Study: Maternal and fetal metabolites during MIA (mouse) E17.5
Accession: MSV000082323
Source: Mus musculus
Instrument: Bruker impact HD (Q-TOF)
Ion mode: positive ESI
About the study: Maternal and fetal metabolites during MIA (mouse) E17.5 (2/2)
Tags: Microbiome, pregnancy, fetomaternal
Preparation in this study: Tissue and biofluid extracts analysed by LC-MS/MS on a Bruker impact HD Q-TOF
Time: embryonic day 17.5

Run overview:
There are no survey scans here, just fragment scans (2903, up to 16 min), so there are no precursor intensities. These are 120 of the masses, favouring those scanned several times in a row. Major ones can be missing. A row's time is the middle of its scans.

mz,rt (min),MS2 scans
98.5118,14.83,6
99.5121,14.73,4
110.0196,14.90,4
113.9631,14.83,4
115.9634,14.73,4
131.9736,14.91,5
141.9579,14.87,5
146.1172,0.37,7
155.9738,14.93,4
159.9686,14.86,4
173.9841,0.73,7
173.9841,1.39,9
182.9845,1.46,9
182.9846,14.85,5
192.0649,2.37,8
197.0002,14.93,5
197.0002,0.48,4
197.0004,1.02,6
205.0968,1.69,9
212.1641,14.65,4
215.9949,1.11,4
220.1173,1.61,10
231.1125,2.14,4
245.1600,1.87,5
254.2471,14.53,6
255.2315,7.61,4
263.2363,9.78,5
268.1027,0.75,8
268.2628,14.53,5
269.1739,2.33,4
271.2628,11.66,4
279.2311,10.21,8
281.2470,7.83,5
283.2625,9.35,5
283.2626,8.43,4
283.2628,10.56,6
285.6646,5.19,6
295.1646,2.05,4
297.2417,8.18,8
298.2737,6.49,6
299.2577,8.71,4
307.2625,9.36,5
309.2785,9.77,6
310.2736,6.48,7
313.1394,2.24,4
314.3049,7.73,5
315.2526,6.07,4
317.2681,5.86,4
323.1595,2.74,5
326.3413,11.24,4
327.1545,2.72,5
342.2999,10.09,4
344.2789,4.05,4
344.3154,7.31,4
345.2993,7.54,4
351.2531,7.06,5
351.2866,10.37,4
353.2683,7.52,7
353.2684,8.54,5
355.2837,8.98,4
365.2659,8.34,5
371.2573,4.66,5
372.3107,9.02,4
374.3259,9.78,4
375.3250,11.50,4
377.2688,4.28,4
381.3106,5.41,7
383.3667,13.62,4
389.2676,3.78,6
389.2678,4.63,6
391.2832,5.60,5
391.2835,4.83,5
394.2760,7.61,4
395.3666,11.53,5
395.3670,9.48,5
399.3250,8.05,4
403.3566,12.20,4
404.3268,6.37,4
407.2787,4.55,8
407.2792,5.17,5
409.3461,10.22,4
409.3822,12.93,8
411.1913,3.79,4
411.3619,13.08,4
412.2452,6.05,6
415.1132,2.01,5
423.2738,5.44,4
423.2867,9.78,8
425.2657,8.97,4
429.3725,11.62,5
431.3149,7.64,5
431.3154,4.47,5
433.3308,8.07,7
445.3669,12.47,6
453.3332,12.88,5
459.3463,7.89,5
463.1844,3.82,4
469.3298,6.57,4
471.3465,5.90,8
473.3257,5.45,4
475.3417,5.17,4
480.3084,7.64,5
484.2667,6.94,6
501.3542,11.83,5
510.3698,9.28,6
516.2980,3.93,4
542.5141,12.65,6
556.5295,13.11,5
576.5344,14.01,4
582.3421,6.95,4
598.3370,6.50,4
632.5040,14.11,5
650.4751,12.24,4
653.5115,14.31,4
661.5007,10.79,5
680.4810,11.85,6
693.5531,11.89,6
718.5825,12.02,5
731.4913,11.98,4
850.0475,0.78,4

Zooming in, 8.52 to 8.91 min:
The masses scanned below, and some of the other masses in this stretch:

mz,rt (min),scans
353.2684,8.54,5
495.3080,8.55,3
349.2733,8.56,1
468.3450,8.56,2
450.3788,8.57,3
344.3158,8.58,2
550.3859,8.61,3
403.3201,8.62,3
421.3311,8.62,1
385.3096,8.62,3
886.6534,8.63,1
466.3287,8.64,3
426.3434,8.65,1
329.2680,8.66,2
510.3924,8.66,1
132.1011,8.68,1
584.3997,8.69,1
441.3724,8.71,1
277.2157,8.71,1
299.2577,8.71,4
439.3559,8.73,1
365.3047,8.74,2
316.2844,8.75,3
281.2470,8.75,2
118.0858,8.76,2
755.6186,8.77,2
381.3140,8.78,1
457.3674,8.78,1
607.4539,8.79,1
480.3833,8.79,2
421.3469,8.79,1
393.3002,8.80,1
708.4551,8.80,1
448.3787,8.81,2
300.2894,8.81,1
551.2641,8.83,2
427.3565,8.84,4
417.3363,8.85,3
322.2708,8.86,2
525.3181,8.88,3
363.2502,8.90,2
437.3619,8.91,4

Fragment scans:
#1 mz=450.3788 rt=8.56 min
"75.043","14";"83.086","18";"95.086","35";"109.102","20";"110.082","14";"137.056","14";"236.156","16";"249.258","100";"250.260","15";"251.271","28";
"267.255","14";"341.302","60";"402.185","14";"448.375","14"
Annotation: Tentative composition C24H52NO6+.

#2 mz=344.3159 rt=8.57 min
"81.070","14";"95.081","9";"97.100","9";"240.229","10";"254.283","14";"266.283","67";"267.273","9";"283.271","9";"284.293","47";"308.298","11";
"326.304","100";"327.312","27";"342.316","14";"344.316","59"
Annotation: A weak lead: Cer 20:0;O2, C20H41NO3, [M+H]+. Estimated probability 0.69.
Peak formulas, by exact mass:
81.070: C6H9+
97.100: C7H13+
254.283: C17H36N+
266.283: C18H36N+
284.293: C18H38NO+
326.304: C20H40NO2+
344.316: precursor

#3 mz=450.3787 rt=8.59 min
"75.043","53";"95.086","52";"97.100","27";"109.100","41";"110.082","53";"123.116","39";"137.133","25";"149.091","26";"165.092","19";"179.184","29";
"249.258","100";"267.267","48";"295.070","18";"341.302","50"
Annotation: By mass alone: 123.116 C9H15+, 97.100 C7H13+, 75.043 C3H7O2+. No confident formula. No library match.

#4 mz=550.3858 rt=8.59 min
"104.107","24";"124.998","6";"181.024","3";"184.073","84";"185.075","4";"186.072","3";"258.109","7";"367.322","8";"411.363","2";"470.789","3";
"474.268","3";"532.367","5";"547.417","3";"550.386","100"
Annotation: lysophosphatidylcholine; LPC 20:1; C28H56NO7P; [M+H]+.
Peak formulas, by exact mass:
104.107: C5H14NO+
184.073: C5H15NO4P+
258.109: C8H21NO6P+
550.386: precursor

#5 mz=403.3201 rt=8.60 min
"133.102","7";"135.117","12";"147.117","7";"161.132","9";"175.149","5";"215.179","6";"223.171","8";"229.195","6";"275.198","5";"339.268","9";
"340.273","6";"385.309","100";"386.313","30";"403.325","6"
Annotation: Ion formula C26H43O3+; adduct and structure open. Estimated probability 1.00. Class: Steroids and steroid derivatives.
Peak formulas, by exact mass:
135.117: C10H15+
147.117: C11H15+
161.132: C12H17+
215.179: C16H23+
229.195: C17H25+
275.198: C18H27O2+
339.268: C24H35O+
385.309: C26H41O2+

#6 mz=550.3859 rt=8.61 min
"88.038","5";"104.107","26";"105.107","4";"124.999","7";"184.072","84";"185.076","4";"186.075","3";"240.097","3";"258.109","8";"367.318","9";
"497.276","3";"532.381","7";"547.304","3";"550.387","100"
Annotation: Lipid: LPC 20:1 (C28H56NO7P, [M+H]+). Double-bond position and branching are not determined.
Peak formulas, by exact mass:
88.038: C3H6NO2+
104.107: C5H14NO+
124.999: C2H6O4P+
184.072: C5H15NO4P+
258.109: C8H21NO6P+
367.318: C23H43O3+
550.387: precursor

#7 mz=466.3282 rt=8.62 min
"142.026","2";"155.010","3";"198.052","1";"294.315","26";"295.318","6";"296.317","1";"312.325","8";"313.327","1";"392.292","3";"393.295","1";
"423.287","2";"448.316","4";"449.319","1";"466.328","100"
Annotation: Ion formula C23H49NO6P+; adduct and structure open. Estimated probability 1.00. Class: Glycerophospholipids.
Peak formulas, by exact mass:
142.026: C2H9NO4P+
155.010: C3H8O5P+
198.052: C5H13NO5P+
294.315: C20H40N+
312.325: C20H42NO+
392.292: C20H43NO4P+
423.287: C21H44O6P+
448.316: C23H47NO5P+
466.328: precursor

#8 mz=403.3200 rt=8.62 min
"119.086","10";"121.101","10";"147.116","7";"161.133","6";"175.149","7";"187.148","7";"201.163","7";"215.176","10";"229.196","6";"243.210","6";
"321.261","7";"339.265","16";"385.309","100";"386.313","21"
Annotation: Ion formula C26H43O3+; adduct and structure open. Estimated probability 1.00. Class: Steroids and steroid derivatives.
Peak formulas, by exact mass:
121.101: C9H13+
147.116: C11H15+
161.133: C12H17+
187.148: C14H19+
201.163: C15H21+
243.210: C18H27+
339.265: C24H35O+
385.309: C26H41O2+

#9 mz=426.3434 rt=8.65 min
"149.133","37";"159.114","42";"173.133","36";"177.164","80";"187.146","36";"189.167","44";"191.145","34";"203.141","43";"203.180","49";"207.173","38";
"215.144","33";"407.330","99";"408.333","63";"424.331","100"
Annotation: Mass differences fit H2O to 408.333. No confident formula. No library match.

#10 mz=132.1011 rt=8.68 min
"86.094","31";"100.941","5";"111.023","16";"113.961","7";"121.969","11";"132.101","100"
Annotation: Ion formula C6H14NO2+; adduct and structure open. This scan alone may not settle the call.

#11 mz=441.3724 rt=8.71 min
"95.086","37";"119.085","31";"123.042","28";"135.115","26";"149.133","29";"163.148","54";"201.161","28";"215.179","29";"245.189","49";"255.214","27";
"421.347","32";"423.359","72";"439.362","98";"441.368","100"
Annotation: By mass alone: 163.148 C12H19+, 119.085 C9H11+. No confident formula. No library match.

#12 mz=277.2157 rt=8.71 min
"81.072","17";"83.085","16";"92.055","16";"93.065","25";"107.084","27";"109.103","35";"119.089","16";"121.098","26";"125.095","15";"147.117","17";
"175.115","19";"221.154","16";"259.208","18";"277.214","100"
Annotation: Ion formula C18H29O2+; adduct and structure open. Much of the strong signal is not assigned to this ion.

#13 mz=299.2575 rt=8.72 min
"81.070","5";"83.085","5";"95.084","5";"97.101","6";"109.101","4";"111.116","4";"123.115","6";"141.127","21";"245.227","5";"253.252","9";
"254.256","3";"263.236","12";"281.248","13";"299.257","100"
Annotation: Level 3: related to FA 18:2, with +H2O (+18.0106 Da). That gives C18H35O3+. Treat the relationship as a lead only.
Peak formulas, by exact mass:
81.070: C6H9+
83.085: C6H11+
97.101: C7H13+
109.101: C8H13+
111.116: C8H15+
141.127: C9H17O+
263.236: C18H31O+
281.248: C18H33O2+
299.257: precursor

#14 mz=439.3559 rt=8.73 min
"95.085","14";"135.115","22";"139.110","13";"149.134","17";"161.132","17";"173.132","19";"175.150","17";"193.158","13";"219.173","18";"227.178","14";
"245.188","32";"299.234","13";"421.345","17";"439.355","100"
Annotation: Ion formula C30H47O2+; adduct and structure open. Estimated probability 1.00.
Peak formulas, by exact mass:
95.085: C7H11+
135.115: C10H15+
139.110: C9H15O+
161.132: C12H17+
173.132: C13H17+
193.158: C13H21O+
219.173: C15H23O+
227.178: C17H23+
245.188: C17H25O+
421.345: C30H45O+
439.355: precursor

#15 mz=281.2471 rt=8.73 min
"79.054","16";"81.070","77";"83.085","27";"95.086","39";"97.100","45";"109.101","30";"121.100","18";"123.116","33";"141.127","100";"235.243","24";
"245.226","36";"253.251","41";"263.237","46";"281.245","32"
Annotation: Ion formula C18H33O2+; adduct and structure open. Estimated probability 1.00.
Peak formulas, by exact mass:
79.054: C6H7+
81.070: C6H9+
83.085: C6H11+
95.086: C7H11+
97.100: C7H13+
109.101: C8H13+
121.100: C9H13+
123.116: C9H15+
141.127: C9H17O+
245.226: C18H29+
253.251: C17H33O+
263.237: C18H31O+
281.245: precursor

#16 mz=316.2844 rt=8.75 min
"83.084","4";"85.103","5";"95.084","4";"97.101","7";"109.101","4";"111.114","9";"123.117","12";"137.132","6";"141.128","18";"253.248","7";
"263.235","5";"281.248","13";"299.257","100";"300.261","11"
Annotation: C18H38NO3+; most likely C18H34O3 as [M+NH4]+. No structure assigned. Estimated probability 0.95.
Peak formulas, by exact mass:
97.101: C7H13+
109.101: C8H13+
123.117: C9H15+
137.132: C10H17+
141.128: C9H17O+
263.235: C18H31O+
281.248: C18H33O2+
299.257: C18H35O3+
Structure candidates for C18H34O3 [M+NH4]+, most likely first:
28% 10-Oxooctadecanoic acid, CCCCCCCCC(=O)CCCCCCCCC(=O)O
5% FA 18:1+1O, CCCCCCCCC1OC1CCCCCCCC(=O)O
67% none of these

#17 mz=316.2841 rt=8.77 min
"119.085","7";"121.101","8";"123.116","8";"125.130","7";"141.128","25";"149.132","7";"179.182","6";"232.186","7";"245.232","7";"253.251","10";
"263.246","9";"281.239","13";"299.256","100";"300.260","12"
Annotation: Ion formula C18H38NO3+; adduct and structure open. Estimated probability 0.99.
Peak formulas, by exact mass:
119.085: C9H11+
121.101: C9H13+
123.116: C9H15+
149.132: C11H17+
253.251: C17H33O+
299.256: C18H35O3+

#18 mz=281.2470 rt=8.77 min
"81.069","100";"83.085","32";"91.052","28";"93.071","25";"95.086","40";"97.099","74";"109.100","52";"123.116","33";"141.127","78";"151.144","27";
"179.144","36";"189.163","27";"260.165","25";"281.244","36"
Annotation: Ion formula C18H33O2+; adduct and structure open.

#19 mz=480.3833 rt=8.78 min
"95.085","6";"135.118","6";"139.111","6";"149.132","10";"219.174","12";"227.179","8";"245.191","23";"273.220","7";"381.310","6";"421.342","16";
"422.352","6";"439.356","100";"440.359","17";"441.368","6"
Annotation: Ion formula C32H50NO2+; adduct and structure open. Another ion of the same compound would help confirm this. Estimated probability 0.96.
Peak formulas, by exact mass:
95.085: C7H11+
139.111: C9H15O+
149.132: C11H17+
219.174: C15H23O+
227.179: C17H23+
273.220: C19H29O+
439.356: C30H47O2+

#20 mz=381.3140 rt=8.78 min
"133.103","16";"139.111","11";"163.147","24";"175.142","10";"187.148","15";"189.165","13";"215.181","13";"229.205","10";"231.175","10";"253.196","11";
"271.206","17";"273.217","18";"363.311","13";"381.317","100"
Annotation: By mass alone: 163.147 C12H19+. No confident formula. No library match.

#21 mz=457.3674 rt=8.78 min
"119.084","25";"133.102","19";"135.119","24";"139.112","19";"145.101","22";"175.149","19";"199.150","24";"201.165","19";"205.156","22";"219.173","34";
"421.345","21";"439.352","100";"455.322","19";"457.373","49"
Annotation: Ion formula C30H49O3+; adduct and structure open.

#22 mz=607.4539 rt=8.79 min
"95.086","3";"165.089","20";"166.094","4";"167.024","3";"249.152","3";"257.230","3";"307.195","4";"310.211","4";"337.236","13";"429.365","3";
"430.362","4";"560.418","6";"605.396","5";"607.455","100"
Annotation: By mass alone: 95.086 C7H11+. No confident formula. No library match.

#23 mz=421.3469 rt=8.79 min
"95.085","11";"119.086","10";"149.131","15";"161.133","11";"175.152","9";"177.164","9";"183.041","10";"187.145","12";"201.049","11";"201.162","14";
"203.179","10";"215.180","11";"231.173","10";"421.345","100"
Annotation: Tentative composition C30H45O+. This scan alone may not settle the call.

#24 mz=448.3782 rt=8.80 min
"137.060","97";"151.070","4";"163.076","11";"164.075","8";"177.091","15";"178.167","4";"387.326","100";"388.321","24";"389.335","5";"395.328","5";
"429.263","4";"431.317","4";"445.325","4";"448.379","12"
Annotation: C28H50NO3+; most likely C28H49NO3 as [M+H]+. No structure assigned. Estimated probability 0.79.
Peak formulas, by exact mass:
137.060: C8H9O2+
177.091: C11H13O2+
388.321: C25H42NO2+
395.328: C28H43O+
448.379: precursor
Structure candidates for C28H49NO3 [M+H]+, most likely first:
38% N-[(4-hydroxy-3-methoxyphenyl)methyl]icosanamide, CCCCCCCCCCCCCCCCCCCC(=O)NCc1ccc(O)c(OC)c1
62% none of these

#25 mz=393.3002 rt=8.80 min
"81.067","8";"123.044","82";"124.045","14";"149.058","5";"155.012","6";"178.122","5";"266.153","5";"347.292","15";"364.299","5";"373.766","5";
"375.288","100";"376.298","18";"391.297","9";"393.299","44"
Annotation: C24H41O4+; most likely C24H40O4 as [M+H]+. No structure assigned. Estimated probability 0.85.
Peak formulas, by exact mass:
123.044: C7H7O2+
347.292: C23H39O2+
375.288: C24H39O3+
393.299: precursor

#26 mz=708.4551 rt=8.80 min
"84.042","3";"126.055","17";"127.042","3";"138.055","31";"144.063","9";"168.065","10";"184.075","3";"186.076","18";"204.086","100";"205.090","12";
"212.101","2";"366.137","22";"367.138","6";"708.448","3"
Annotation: By mass alone: 138.055 C7H8NO2+, 126.055 C6H8NO2+. No confident formula. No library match.

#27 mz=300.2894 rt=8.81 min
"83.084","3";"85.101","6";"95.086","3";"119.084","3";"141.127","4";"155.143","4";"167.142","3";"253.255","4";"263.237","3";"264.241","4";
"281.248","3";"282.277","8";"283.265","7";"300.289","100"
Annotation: Ion formula C18H38NO2+; adduct and structure open.

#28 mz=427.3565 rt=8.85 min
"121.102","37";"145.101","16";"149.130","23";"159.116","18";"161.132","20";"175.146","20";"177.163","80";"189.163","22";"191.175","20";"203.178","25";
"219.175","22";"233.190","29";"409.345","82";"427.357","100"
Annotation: Ion formula C29H47O2+; adduct and structure open. Estimated probability 1.00.
Peak formulas, by exact mass:
145.101: C11H13+
159.116: C12H15+
161.132: C12H17+
177.163: C13H21+
189.163: C14H21+
203.178: C15H23+
233.190: C16H25O+
409.345: C29H45O+
427.357: precursor

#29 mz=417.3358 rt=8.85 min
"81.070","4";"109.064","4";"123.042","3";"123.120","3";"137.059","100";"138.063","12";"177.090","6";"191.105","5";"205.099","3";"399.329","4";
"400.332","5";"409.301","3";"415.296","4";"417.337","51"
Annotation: Candidate ion formulas, none certain: C27H45O3+ 0.93. If right, neutral C27H44O3, [M+H]+. Under C27H45O3+: fragments: 191.105 C12H15O2+, 177.090 C11H13O2+, 137.059 C8H9O2+. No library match.

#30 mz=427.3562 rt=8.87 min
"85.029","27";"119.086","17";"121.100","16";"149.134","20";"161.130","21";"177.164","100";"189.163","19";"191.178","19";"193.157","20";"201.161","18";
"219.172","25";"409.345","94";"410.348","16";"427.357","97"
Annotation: Ion formula C29H47O2+; adduct and structure open. Estimated probability 1.00.
Peak formulas, by exact mass:
85.029: C4H5O2+
119.086: C9H11+
121.100: C9H13+
177.164: C13H21+
189.163: C14H21+
193.157: C13H21O+
409.345: C29H45O+
427.357: precursor

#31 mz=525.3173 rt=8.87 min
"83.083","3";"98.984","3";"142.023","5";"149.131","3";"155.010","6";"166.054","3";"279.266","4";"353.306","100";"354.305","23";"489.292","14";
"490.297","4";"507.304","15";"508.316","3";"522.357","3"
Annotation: Tentative composition C25H50O9P+. This scan alone may not settle the call.

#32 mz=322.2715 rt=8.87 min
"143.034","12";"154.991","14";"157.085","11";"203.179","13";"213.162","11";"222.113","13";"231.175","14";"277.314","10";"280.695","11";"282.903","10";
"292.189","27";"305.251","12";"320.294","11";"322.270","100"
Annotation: Ion formula C18H37NNaO2+; adduct and structure open. Another ion of the same compound would help confirm this.

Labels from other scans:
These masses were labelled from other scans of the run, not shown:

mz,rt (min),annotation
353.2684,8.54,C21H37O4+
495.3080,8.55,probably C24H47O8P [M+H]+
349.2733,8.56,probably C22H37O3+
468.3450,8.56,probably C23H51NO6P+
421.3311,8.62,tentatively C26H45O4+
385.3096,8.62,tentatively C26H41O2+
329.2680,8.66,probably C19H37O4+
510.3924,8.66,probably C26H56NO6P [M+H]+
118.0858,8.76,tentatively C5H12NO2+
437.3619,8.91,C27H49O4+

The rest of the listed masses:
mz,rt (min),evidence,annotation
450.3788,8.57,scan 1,tentatively C24H52NO6+
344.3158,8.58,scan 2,"tentatively Cer 20:0;O2, C20H41NO3 [M+H]+"
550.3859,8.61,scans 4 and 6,"LPC 20:1, C28H56NO7P [M+H]+"
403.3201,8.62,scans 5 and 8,C26H43O3+
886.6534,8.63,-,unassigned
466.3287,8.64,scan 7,C23H49NO6P+
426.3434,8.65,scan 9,unassigned
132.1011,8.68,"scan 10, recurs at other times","probably C6H14NO2+ (perhaps background, or a peak's tail)"
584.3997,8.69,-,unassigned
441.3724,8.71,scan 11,unassigned
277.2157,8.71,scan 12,probably C18H29O2+ (the spectrum may be mixed)
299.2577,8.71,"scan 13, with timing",probably [M+H]+ of the molecule that gives 316.2844 (C18H34O3)
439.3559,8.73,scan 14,C30H47O2+
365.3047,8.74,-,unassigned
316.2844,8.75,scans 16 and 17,probably C18H34O3 [M+NH4]+
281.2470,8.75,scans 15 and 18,C18H33O2+
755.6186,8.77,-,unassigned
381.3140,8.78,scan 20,unassigned
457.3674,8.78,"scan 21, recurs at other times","probably C30H49O3+ (perhaps background, or a peak's tail)"
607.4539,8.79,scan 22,unassigned
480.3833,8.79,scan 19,probably C32H50NO2+
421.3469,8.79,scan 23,tentatively C30H45O+
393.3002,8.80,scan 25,probably C24H40O4 [M+H]+
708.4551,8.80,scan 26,unassigned
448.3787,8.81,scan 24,probably C28H49NO3 [M+H]+
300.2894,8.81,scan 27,probably C18H38NO2+
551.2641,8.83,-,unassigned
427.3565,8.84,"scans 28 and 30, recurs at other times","C29H47O2+ (perhaps background, or a peak's tail)"
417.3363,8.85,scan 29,unassigned
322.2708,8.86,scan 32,probably C18H37NNaO2+
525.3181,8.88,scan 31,tentatively C25H50O9P+
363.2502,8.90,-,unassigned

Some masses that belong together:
- At 8.75 min, 2 masses probably come from one molecule, C18H34O3: 316.2844 [M+NH4]+ and 299.2577 [M+H]+.